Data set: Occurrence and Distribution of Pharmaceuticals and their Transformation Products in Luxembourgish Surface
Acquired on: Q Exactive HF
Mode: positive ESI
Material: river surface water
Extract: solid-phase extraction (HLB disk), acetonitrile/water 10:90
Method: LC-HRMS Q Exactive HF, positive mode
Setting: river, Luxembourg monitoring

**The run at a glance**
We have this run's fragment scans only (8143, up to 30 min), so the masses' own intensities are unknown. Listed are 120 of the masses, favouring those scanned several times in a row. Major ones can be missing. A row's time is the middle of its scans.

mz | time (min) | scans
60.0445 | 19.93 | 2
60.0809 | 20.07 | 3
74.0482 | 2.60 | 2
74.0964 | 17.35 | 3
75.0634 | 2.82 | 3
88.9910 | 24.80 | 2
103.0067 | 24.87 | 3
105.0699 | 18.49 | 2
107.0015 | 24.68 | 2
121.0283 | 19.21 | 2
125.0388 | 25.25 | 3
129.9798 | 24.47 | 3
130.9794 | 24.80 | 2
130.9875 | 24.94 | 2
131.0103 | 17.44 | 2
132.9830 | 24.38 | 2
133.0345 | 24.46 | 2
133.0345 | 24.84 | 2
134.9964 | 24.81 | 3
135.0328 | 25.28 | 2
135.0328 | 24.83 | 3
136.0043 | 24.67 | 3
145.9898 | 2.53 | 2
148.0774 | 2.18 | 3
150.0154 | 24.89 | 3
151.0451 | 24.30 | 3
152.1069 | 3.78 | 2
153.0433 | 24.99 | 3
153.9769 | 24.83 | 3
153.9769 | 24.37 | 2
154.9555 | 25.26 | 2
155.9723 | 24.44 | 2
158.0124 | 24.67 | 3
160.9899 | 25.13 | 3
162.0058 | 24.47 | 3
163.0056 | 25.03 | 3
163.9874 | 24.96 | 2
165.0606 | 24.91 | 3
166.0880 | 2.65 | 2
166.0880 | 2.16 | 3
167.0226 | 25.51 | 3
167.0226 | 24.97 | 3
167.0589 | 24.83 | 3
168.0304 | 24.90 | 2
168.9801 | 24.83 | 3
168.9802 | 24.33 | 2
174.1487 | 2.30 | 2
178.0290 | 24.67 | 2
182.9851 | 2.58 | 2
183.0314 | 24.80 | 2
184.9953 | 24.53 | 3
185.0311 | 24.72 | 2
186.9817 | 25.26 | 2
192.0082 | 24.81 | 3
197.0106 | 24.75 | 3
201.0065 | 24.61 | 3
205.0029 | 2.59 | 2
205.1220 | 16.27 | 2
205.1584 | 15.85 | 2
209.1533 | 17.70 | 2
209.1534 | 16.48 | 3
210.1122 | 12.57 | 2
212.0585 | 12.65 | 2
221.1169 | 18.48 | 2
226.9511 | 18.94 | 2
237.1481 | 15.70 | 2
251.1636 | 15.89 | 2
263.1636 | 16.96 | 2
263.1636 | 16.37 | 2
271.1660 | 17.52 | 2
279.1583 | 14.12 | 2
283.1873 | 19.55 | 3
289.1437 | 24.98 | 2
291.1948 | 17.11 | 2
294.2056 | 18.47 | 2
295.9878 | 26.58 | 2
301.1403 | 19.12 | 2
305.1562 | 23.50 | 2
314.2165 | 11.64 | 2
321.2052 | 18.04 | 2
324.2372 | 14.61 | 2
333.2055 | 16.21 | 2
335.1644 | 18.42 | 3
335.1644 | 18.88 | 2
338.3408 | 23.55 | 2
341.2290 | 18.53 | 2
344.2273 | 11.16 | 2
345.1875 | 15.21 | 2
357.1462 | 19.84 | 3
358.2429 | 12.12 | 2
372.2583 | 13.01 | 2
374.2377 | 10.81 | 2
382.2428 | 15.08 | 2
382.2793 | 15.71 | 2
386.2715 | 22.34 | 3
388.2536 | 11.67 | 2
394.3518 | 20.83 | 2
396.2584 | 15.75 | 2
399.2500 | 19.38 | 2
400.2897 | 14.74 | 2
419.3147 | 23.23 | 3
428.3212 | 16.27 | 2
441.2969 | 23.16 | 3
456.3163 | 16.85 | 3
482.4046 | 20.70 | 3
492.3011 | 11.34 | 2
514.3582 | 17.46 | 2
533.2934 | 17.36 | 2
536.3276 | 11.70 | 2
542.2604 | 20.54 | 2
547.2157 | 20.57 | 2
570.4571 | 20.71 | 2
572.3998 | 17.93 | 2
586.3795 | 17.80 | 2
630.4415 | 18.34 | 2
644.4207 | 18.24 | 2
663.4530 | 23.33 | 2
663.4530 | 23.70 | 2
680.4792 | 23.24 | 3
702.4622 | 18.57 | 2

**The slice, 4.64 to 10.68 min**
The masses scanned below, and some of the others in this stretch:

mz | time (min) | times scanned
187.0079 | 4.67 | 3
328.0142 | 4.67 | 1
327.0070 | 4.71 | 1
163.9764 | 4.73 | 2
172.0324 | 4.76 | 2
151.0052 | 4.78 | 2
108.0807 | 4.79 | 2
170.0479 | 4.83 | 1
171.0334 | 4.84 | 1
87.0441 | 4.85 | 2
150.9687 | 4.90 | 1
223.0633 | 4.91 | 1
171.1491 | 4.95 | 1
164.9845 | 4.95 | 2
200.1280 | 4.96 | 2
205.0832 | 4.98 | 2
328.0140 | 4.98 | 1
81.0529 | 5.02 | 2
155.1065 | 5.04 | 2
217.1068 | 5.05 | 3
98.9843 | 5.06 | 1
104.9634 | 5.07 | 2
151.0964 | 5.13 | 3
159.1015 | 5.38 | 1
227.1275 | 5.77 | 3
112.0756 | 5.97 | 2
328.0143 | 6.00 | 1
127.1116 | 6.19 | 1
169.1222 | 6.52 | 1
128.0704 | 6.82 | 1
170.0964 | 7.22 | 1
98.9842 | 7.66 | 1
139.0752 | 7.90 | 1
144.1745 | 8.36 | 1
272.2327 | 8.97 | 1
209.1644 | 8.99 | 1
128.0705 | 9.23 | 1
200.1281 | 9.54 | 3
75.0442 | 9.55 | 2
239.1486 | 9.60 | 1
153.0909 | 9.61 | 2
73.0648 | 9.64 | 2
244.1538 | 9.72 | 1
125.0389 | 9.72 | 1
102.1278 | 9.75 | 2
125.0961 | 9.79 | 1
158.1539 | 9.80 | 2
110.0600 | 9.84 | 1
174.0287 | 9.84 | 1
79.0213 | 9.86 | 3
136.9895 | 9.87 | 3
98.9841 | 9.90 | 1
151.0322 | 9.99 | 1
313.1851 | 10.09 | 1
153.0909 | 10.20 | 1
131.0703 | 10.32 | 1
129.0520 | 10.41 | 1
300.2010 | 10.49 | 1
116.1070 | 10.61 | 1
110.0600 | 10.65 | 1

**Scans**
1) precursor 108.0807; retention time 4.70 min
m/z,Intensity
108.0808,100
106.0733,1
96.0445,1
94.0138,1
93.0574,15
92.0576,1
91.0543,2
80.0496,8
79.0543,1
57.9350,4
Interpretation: Ion C7H10N+, likely [M+H]+ of C7H9N; structure open. Estimated probability 1.00.
Annotated peaks: 79.0543 C6H7+ loss of CH3N | 80.0496 C5H6N+ loss of C2H4 | 91.0543 C7H7+ loss of NH3 | 93.0574 C6H7N+• | 108.0808 C7H10N+ precursor
Structure candidates for C7H9N [M+H]+, most likely first: o-Toluidine, Cc1ccccc1N, p=25% | 4-Methylaniline, Cc1ccc(N)cc1, p=6% | not listed, p=69%

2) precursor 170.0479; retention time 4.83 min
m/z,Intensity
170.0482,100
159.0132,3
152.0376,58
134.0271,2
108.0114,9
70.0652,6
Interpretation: [M+H]+ of C4H11NO4S; best candidate, uncertain: 2-(2-hydroxyethylamino)ethanesulfonic acid, O=S(=O)(O)CCNCCO. Estimated probability 0.58. Likely class: Organic sulfonic acids and derivatives.
Annotated peaks: 70.0652 C4H8N+ | 108.0114 C2H6NO2S+ loss of C2H6O2 | 134.0271 C4H8NO2S+ loss of 2 H2O | 152.0376 C4H10NO3S+ loss of H2O | 170.0482 C4H12NO4S+ precursor
Structure candidates for C4H11NO4S [M+H]+, most likely first: 2-(2-hydroxyethylamino)ethanesulfonic acid, O=S(=O)(O)CCNCCO, p=58% | not listed, p=42%

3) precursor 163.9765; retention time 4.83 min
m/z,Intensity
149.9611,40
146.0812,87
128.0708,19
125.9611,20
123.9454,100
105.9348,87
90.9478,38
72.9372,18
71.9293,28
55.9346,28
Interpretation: Likely inorganic or metal-containing ion. Estimated probability 0.80.

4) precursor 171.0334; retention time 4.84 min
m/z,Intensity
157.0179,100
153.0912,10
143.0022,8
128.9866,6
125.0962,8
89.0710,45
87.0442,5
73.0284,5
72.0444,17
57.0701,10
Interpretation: Reads as calcium adduct ion (CaC7H10NNa+). Estimated probability 0.72.

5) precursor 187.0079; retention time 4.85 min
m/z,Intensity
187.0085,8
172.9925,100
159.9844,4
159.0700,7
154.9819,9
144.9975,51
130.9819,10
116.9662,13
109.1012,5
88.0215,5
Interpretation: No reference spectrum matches. No formula scored well. Neutral losses: C2H2O to 144.9975.

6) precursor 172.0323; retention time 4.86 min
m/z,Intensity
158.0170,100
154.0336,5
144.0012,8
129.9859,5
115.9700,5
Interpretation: Likely metal adduct ion. Estimated probability 0.56.

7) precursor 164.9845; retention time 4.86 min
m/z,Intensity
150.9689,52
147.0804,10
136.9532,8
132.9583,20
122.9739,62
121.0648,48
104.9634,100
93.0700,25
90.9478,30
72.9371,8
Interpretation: Reads as iron adduct ion (FeC3H9O4+). Estimated probability 0.97.

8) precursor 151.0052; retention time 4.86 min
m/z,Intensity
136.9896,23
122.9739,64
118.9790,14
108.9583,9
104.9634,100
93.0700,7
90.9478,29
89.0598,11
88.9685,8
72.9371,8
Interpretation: Likely inorganic or metal-containing ion. Estimated probability 0.80.

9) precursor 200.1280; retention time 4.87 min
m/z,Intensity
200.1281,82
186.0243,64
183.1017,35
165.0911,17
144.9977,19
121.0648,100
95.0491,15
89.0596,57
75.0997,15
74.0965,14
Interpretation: [M+NH4]+ of C10H14O3; best candidate, uncertain: 2-(2-phenoxyethoxy)ethanol, OCCOCCOc1ccccc1. Estimated probability 0.55. Likely class: Phenol ethers.
Annotated peaks: 89.0596 C4H9O2+ loss of C6H9NO | 95.0491 C6H7O+ loss of C4H11NO2 | 121.0648 C8H9O+ | 165.0911 C10H13O2+ loss of H2O + NH3 | 183.1017 C10H15O3+ loss of NH3 | 200.1281 C10H18NO3+ precursor
Structure candidates for C10H14O3 [M+NH4]+, most likely first: 2-(2-phenoxyethoxy)ethanol, OCCOCCOc1ccccc1, p=55% | not listed, p=45%

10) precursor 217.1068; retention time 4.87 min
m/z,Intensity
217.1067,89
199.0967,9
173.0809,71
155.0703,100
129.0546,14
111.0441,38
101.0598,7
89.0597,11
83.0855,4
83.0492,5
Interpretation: [M+H]+ of C10H16O5; a weak lead is Lactone G (AA-DEG), O=C1CCCCC(=O)OCCOCCO1 or something close to it. Estimated probability 0.62.
Annotated peaks: 83.0492 C5H7O+ loss of C5H10O4 | 83.0855 C6H11+ loss of C4H6O5 | 89.0597 C4H9O2+ loss of C6H8O3 | 101.0598 C5H9O2+ loss of C5H8O3 | 111.0441 C6H7O2+ loss of C4H10O3 | 129.0546 C6H9O3+ loss of C4H8O2 | 155.0703 C8H11O3+ loss of C2H6O2 | 173.0809 C8H13O4+ loss of C2H4O | 199.0967 C10H15O4+ loss of H2O | 217.1067 C10H17O5+ precursor
Structure candidates for C10H16O5 [M+H]+, most likely first: Lactone G (AA-DEG), O=C1CCCCC(=O)OCCOCCO1, p=47% | not listed, p=53%

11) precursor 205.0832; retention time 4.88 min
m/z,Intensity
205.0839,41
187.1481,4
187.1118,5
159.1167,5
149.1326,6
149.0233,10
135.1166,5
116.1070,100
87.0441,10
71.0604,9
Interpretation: Ion formula C10H14NaO3+; adduct and structure open. Another ion of the same compound would help confirm this.

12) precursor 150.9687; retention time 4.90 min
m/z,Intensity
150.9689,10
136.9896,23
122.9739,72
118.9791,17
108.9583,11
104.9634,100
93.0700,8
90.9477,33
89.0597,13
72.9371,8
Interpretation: Likely inorganic or metal-containing ion. Estimated probability 0.80.

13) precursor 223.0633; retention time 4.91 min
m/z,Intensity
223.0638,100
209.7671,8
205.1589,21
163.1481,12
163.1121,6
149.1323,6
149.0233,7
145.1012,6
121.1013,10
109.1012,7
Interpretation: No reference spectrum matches. No formula scored well.

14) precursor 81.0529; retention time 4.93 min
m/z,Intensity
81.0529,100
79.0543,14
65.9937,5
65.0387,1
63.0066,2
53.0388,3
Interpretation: Best ion formula, uncertain: C5H6N+. The selected precursor is its M+1 isotope peak.

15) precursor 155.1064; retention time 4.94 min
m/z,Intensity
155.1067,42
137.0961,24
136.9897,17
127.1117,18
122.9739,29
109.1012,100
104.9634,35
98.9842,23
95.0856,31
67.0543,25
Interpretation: Ion C9H15O2+, likely [M+H]+ of C9H14O2; structure open. Estimated probability 0.87.
Annotated peaks: 67.0543 C5H7+ loss of C4H8O2 | 95.0856 C7H11+ loss of C2H4O2 | 109.1012 C8H13+ loss of CH2O2 | 127.1117 C8H15O+ loss of CO | 137.0961 C9H13O+ loss of H2O | 155.1067 C9H15O2+ precursor

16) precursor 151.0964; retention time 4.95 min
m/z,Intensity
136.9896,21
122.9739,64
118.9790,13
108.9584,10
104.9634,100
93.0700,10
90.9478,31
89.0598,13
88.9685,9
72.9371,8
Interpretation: Ion C6H15O4+, likely [M+H]+ of C6H14O4; structure open. Some main peaks are unassigned, so the spectrum may be mixed.

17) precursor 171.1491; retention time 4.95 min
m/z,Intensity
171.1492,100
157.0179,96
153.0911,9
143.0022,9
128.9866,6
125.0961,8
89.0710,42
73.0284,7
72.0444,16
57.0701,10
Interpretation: Best ion formula, uncertain: C9H19N2O+.

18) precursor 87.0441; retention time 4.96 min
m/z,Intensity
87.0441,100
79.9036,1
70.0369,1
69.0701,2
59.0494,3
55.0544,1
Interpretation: Ion C4H7O2+, likely [M+H]+ of C4H6O2; structure open.

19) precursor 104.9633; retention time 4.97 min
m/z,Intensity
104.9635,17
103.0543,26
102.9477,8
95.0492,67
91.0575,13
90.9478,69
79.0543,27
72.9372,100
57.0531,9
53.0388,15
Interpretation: Reads as iron adduct ion (FeCH5O2+). Estimated probability 0.97.

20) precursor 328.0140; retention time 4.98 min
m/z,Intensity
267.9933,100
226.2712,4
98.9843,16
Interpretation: Best ion formula, uncertain: C14H12Cl2NO4+. Estimated probability 0.54.
Annotated peaks: 98.9843 CH4ClO3+ | 267.9933 C12H8Cl2NO2+ loss of C2H4O2
Structure candidates for C14H11Cl2NO4 [M+H]+, most likely first: Diloxanide furoate, CN(C(=O)C(Cl)Cl)c1ccc(OC(=O)c2ccco2)cc1, p=11% | not listed, p=89%

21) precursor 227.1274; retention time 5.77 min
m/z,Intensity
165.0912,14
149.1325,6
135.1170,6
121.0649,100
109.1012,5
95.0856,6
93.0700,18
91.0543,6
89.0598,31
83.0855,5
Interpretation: Best ion formula, uncertain: C12H19O4+. Estimated probability 0.82.
Annotated peaks: 83.0855 C6H11+ loss of C6H8O4 | 89.0598 C4H9O2+ loss of C8H10O2 | 91.0543 C7H7+ loss of C5H12O4 | 93.0700 C7H9+ loss of C5H10O4 | 95.0856 C7H11+ loss of C5H8O4 | 109.1012 C8H13+ loss of C4H6O4 | 121.0649 C8H9O+ loss of C4H10O3 | 135.1170 C10H15+ loss of C2H4O4 | 149.1325 C11H17+ loss of CH2O4 | 165.0912 C10H13O2+ loss of C2H6O2

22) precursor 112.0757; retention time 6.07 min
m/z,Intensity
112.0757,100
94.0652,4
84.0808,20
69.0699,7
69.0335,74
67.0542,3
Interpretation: Ion formula C6H10NO+; adduct and structure open. Estimated probability 1.00. Likely class: Pyrrolidines.
Annotated peaks: 67.0542 C5H7+ loss of CH3NO | 69.0335 C4H5O+ loss of C2H5N | 69.0699 C5H9+ loss of HNCO | 84.0808 C5H10N+ loss of CO | 94.0652 C6H8N+ loss of H2O | 112.0757 C6H10NO+ precursor

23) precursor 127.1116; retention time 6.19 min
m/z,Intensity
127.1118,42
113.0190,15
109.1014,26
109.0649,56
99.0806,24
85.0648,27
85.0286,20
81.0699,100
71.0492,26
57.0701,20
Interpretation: Ion formula C8H15O+; adduct and structure open. Estimated probability 1.00.
Annotated peaks: 57.0701 C4H9+ loss of C4H6O | 71.0492 C4H7O+ loss of C4H8 | 81.0699 C6H9+ loss of C2H6O | 85.0648 C5H9O+ loss of C3H6 | 99.0806 C6H11O+ loss of C2H4 | 109.1014 C8H13+ loss of H2O | 127.1118 C8H15O+ precursor

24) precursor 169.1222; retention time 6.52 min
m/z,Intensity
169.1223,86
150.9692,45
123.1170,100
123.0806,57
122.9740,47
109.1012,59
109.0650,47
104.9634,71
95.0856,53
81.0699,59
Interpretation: Ion formula C10H17O2+; adduct and structure open. Estimated probability 1.00.
Annotated peaks: 81.0699 C6H9+ loss of C4H8O2 | 95.0856 C7H11+ loss of C3H6O2 | 109.0650 C7H9O+ loss of C3H8O | 109.1012 C8H13+ loss of C2H4O2 | 123.0806 C8H11O+ loss of C2H6O | 123.1170 C9H15+ loss of CH2O2 | 169.1223 C10H17O2+ precursor
Structure candidates for C10H16O2 [M+H]+, most likely first: jasmolactone, CC=CCCC1CCCC(=O)O1, p=20% | Massoia lactone, CCCCCC1CC=CC(=O)O1, p=13% | Chrysanthemic acid, CC(C)=CC1C(C(=O)O)C1(C)C, p=4% | not listed, p=63%

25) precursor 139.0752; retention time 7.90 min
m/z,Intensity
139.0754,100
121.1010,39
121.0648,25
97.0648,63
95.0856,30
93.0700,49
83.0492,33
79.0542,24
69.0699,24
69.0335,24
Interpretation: Ion C8H11O2+, likely [M+H]+ of C8H10O2; structure open. Estimated probability 0.92.
Annotated peaks: 69.0335 C4H5O+ loss of C4H6O | 69.0699 C5H9+ loss of C3H2O2 | 79.0542 C6H7+ loss of C2H4O2 | 83.0492 C5H7O+ loss of C3H4O | 93.0700 C7H9+ loss of CH2O2 | 95.0856 C7H11+ loss of CO2 | 97.0648 C6H9O+ loss of C2H2O | 121.0648 C8H9O+ loss of H2O | 139.0754 C8H11O2+ precursor

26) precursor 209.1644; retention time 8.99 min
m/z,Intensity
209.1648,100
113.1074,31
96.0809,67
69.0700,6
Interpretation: Ion formula C12H21N2O+; adduct and structure open. Estimated probability 0.99.
Annotated peaks: 69.0700 C5H9+ loss of C7H12N2O | 96.0809 C6H10N+ loss of C6H11NO | 113.1074 C6H13N2+ loss of C6H8O | 209.1648 C12H21N2O+ precursor
Structure candidates for C12H20N2O [M+H]+, most likely first: 1-(3,4,5,6-tetrahydro-2H-azepin-7-yl)azepan-2-one, O=C1CCCCCN1C1=NCCCCC1, p=12% | not listed, p=88%

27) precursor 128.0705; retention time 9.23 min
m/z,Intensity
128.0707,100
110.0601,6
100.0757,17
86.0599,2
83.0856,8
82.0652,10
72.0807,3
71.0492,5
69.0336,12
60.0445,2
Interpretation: Ion C6H10NO2+, likely [M+H]+ of C6H9NO2; structure open. Estimated probability 0.85.
Annotated peaks: 60.0445 C2H6NO+ loss of C4H4O | 69.0336 C4H5O+ loss of C2H5NO | 71.0492 C4H7O+ loss of C2H3NO | 72.0807 C4H10N+ loss of C2O2 | 82.0652 C5H8N+ loss of CH2O2 | 86.0599 C4H8NO+ loss of C2H2O | 100.0757 C5H10NO+ loss of CO | 110.0601 C6H8NO+ loss of H2O | 128.0707 C6H10NO2+ precursor

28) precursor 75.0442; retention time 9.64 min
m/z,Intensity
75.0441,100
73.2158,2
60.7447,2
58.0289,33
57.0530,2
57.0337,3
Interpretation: Ion C3H7O2+, likely [M+H]+ of C3H6O2; structure open.

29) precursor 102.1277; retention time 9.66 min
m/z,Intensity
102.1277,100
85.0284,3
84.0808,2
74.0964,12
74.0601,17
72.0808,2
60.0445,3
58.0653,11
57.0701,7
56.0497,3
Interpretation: Ion formula C6H16N+; adduct and structure open. Estimated probability 1.00. Likely class: Organonitrogen compounds.
Annotated peaks: 57.0701 C4H9+ loss of C2H7N | 58.0653 C3H8N+ loss of C3H8 | 72.0808 C4H10N+ loss of C2H6 | 74.0964 C4H12N+ loss of C2H4 | 102.1277 C6H16N+ precursor

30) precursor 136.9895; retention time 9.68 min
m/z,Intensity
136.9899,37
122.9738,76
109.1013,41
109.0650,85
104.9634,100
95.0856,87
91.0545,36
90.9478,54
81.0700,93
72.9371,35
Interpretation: Reads as iron adduct ion (FeC2H9O3+). Estimated probability 0.97.

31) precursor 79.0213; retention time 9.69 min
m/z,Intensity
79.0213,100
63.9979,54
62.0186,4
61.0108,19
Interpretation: Best structure, with high confidence: Dimethyl sulfoxide, C[S+](C)[O-] (C2H6OS, [M+H]+). Estimated probability 0.90.
Annotated peaks: 61.0108 C2H5S+ loss of H2O | 79.0213 C2H7OS+ precursor
Structure candidates for C2H6OS [M+H]+, most likely first: Dimethyl sulfoxide, C[S+](C)[O-], p=90% | not listed, p=10%

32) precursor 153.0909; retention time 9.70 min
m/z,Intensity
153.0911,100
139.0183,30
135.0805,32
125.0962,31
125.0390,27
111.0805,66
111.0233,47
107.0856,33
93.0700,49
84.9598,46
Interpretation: Ion formula C9H13O2+; adduct and structure open. Estimated probability 0.98.
Annotated peaks: 93.0700 C7H9+ loss of C2H4O2 | 107.0856 C8H11+ loss of CH2O2 | 111.0805 C7H11O+ loss of C2H2O | 125.0962 C8H13O+ loss of CO | 135.0805 C9H11O+ loss of H2O | 153.0911 C9H13O2+ precursor

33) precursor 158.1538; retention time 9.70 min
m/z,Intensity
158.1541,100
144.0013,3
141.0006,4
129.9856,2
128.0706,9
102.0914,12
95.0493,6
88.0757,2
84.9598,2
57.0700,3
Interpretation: Best ion formula, uncertain: C9H20NO+.

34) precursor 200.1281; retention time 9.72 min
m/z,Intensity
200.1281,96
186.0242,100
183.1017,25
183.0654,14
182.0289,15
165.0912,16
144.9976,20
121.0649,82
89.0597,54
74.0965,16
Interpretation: Ion formula C10H18NO3+; adduct and structure open. Another ion of the same compound would help confirm this. Estimated probability 0.94.
Annotated peaks: 89.0597 C4H9O2+ loss of C6H9NO | 121.0649 C8H9O+ | 165.0912 C10H13O2+ loss of H2O + NH3 | 183.1017 C10H15O3+ loss of NH3 | 200.1281 C10H18NO3+ precursor

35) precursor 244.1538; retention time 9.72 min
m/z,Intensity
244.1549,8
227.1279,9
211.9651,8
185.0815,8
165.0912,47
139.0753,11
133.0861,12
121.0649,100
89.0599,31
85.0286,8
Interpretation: Ion formula C12H22NO4+; adduct and structure open. Estimated probability 0.99. Likely class: Phenol ethers.
Annotated peaks: 85.0286 C4H5O2+ loss of C8H17NO2 | 89.0599 C4H9O2+ loss of C8H13NO2 | 121.0649 C8H9O+ | 133.0861 C6H13O3+ loss of C6H9NO | 139.0753 C8H11O2+ loss of C4H11NO2 | 165.0912 C10H13O2+ | 185.0815 C9H13O4+ loss of C3H9N | 227.1279 C12H19O4+ loss of NH3 | 244.1549 C12H22NO4+ precursor

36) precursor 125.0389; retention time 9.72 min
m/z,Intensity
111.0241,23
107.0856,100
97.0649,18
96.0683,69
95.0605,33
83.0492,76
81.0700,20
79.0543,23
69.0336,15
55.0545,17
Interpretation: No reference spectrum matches. No formula scored well.

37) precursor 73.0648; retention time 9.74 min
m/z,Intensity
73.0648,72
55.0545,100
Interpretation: Ion C4H9O+, likely [M+H]+ of C4H8O; structure open. Estimated probability 0.95. Likely class: Organooxygen compounds.
Annotated peaks: 55.0545 C4H7+ loss of H2O | 73.0648 C4H9O+ precursor
Structure candidates for C4H8O [M+H]+, most likely first: Butanone, CCC(C)=O, p=47% | 2-methylpropanal, CC(C)C=O, p=11% | not listed, p=42%

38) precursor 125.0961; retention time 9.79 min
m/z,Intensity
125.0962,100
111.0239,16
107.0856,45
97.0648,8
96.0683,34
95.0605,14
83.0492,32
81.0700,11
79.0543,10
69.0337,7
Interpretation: Ion formula C8H13O+; adduct and structure open. Estimated probability 1.00.
Annotated peaks: 69.0337 C4H5O+ loss of C4H8 | 79.0543 C6H7+ loss of C2H6O | 81.0700 C6H9+ loss of C2H4O | 83.0492 C5H7O+ loss of C3H6 | 97.0648 C6H9O+ loss of C2H4 | 107.0856 C8H11+ loss of H2O | 125.0962 C8H13O+ precursor

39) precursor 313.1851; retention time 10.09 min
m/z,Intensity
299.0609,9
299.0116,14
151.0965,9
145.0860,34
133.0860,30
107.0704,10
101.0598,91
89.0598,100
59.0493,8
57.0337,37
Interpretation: Ion C13H29O8+, likely [M+H]+ of C13H28O8; structure open. Estimated probability 0.99. Likely class: Glycerolipids.
Annotated peaks: 57.0337 C3H5O+ | 59.0493 C3H7O+ | 89.0598 C4H9O2+ | 101.0598 C5H9O2+ | 107.0704 C4H11O3+ | 133.0860 C6H13O3+ loss of C7H16O5 | 145.0860 C7H13O3+ | 151.0965 C6H15O4+ loss of C7H14O4
Structure candidates for C13H28O8 [M+H]+, most likely first: OCCOCCOCCOCC(O)COCCOCCO (in silico), p=13% | OCCOCCOCCOCC(CO)OCCOCCO, p=8% | OCCOCCOCC(COCCO)OCCOCCO, p=4% | pentaerythritol ethoxylate (3/4 EO/OH), OCCOCC(COCCO)(COCCO)COCCO, p=3% | not listed, p=72%

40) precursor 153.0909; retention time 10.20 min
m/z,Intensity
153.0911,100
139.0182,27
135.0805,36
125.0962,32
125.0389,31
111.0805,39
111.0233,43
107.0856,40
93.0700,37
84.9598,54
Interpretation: Ion formula C9H13O2+; adduct and structure open. Estimated probability 0.98.
Annotated peaks: 93.0700 C7H9+ loss of C2H4O2 | 107.0856 C8H11+ loss of CH2O2 | 111.0805 C7H11O+ loss of C2H2O | 125.0962 C8H13O+ loss of CO | 135.0805 C9H11O+ loss of H2O | 153.0911 C9H13O2+ precursor

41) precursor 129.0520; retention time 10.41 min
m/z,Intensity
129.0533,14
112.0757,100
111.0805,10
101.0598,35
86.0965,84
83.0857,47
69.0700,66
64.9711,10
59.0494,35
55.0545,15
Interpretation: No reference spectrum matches. No formula scored well. Low-mass fragments fit 59.0494 C3H7O+.

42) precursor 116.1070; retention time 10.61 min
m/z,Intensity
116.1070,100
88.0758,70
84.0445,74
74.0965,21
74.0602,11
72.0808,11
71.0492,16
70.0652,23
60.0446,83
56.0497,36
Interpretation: Ion formula C6H14NO+; adduct and structure open. Estimated probability 1.00.
Annotated peaks: 56.0497 C3H6N+ loss of C3H8O | 60.0446 C2H6NO+ loss of C4H8 | 70.0652 C4H8N+ loss of C2H6O | 71.0492 C4H7O+ loss of C2H7N | 72.0808 C4H10N+ loss of C2H4O | 74.0602 C3H8NO+ loss of C3H6 | 74.0965 C4H12N+ loss of C2H2O | 88.0758 C4H10NO+ loss of C2H4 | 116.1070 C6H14NO+ precursor

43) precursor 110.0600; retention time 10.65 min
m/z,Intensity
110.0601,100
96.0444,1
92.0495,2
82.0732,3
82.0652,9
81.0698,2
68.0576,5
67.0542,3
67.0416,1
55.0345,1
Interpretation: Ion C6H8NO+, likely [M+H]+ of C6H7NO; structure open. Estimated probability 0.84.
Annotated peaks: 67.0542 C5H7+ loss of HNCO | 82.0652 C5H8N+ loss of CO | 92.0495 C6H6N+ loss of H2O | 96.0444 C5H6NO+ loss of CH2 | 110.0601 C6H8NO+ precursor
Structure candidates, most likely first: 1-Methyl-2-pyridone, Cn1ccccc1=O as [M+H]+, p=22% | 1-methylpyridin-1-ium-3-ol, C[n+]1cccc(O)c1 as [M]+, p=4% | not listed, p=74%

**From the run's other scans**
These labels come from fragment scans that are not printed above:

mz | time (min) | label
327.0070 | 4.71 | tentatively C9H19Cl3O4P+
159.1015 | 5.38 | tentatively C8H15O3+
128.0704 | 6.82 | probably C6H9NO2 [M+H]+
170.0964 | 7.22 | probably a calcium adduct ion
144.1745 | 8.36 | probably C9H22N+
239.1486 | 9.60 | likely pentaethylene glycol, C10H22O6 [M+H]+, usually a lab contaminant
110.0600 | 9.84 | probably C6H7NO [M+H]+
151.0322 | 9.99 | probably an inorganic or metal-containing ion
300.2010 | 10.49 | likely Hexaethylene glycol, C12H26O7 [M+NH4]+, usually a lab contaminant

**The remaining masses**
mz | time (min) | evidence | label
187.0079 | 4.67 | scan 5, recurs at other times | unlabelled (perhaps background, or a peak's tail)
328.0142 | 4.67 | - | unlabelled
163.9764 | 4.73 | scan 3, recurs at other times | probably an inorganic or metal-containing ion (perhaps background, or a peak's tail)
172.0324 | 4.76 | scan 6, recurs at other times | probably a metal adduct ion (perhaps background, or a peak's tail)
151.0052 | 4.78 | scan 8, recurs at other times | probably an inorganic or metal-containing ion (perhaps background, or a peak's tail)
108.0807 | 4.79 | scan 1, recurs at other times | probably C7H9N [M+H]+ (perhaps background, or a peak's tail)
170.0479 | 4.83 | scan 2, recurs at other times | tentatively 2-(2-hydroxyethylamino)ethanesulfonic acid, C4H11NO4S [M+H]+ (perhaps background, or a peak's tail)
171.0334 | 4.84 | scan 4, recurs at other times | probably a calcium adduct ion (perhaps background, or a peak's tail)
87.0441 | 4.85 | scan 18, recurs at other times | probably C4H6O2 [M+H]+ (perhaps background, or a peak's tail)
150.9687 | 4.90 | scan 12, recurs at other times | probably an inorganic or metal-containing ion (perhaps background, or a peak's tail)
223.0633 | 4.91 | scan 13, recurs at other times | unlabelled (perhaps background, or a peak's tail)
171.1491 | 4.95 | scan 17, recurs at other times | tentatively C9H19N2O+ (perhaps background, or a peak's tail)
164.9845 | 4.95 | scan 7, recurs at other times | probably an iron adduct ion (perhaps background, or a peak's tail)
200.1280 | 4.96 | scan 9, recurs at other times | tentatively 2-(2-phenoxyethoxy)ethanol, C10H14O3 [M+NH4]+, usually a lab contaminant (perhaps background, or a peak's tail)
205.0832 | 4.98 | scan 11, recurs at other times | probably C10H14NaO3+ (perhaps background, or a peak's tail)
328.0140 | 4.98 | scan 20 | tentatively C14H12Cl2NO4+
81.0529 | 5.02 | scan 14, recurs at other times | perhaps an isotope peak of C5H6N+ (perhaps background, or a peak's tail)
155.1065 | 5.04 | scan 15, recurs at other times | probably C9H14O2 [M+H]+ (perhaps background, or a peak's tail)
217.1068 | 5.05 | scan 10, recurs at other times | tentatively Lactone G (AA-DEG) or an isomer, C10H16O5 [M+H]+, usually a lab contaminant (perhaps background, or a peak's tail)
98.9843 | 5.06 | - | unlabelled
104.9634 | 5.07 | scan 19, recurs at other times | probably an iron adduct ion (perhaps background, or a peak's tail)
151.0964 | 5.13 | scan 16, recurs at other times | probably C6H14O4 [M+H]+ (the spectrum may be mixed) (perhaps background, or a peak's tail)
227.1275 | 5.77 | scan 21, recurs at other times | tentatively C12H19O4+ (perhaps background, or a peak's tail)
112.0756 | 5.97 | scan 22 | C6H10NO+
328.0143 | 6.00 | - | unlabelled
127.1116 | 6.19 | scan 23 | C8H15O+
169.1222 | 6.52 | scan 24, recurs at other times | C10H17O2+ (perhaps background, or a peak's tail)
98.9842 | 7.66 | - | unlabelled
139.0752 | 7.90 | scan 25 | probably C8H10O2 [M+H]+
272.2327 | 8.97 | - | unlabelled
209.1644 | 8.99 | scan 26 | C12H21N2O+
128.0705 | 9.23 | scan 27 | probably C6H9NO2 [M+H]+
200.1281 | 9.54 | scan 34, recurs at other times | probably C10H18NO3+ (perhaps background, or a peak's tail)
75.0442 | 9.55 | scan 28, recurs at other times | probably C3H6O2 [M+H]+ (perhaps background, or a peak's tail)
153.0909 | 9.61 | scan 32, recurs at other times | C9H13O2+ (perhaps background, or a peak's tail)
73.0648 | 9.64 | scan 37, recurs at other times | probably C4H8O [M+H]+ (perhaps background, or a peak's tail)
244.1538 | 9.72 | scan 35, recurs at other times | C12H22NO4+ (perhaps background, or a peak's tail)
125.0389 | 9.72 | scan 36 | unlabelled
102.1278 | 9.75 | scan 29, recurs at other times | C6H16N+ (perhaps background, or a peak's tail)
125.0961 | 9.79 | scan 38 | C8H13O+
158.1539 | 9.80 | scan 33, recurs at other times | tentatively C9H20NO+ (perhaps background, or a peak's tail)
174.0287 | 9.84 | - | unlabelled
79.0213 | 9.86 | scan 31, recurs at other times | Dimethyl sulfoxide, C2H6OS [M+H]+, usually a lab contaminant (perhaps background, or a peak's tail)
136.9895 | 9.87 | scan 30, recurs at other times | probably an iron adduct ion (perhaps background, or a peak's tail)
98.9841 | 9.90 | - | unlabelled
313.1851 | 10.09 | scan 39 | probably C13H28O8 [M+H]+, in a PEG-type series, so probably a contaminant
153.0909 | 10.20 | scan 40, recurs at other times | C9H13O2+ (perhaps background, or a peak's tail)
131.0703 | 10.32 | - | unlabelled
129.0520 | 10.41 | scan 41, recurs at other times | unlabelled (perhaps background, or a peak's tail)
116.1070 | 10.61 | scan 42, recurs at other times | C6H14NO+ (perhaps background, or a peak's tail)
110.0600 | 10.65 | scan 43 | probably C6H7NO [M+H]+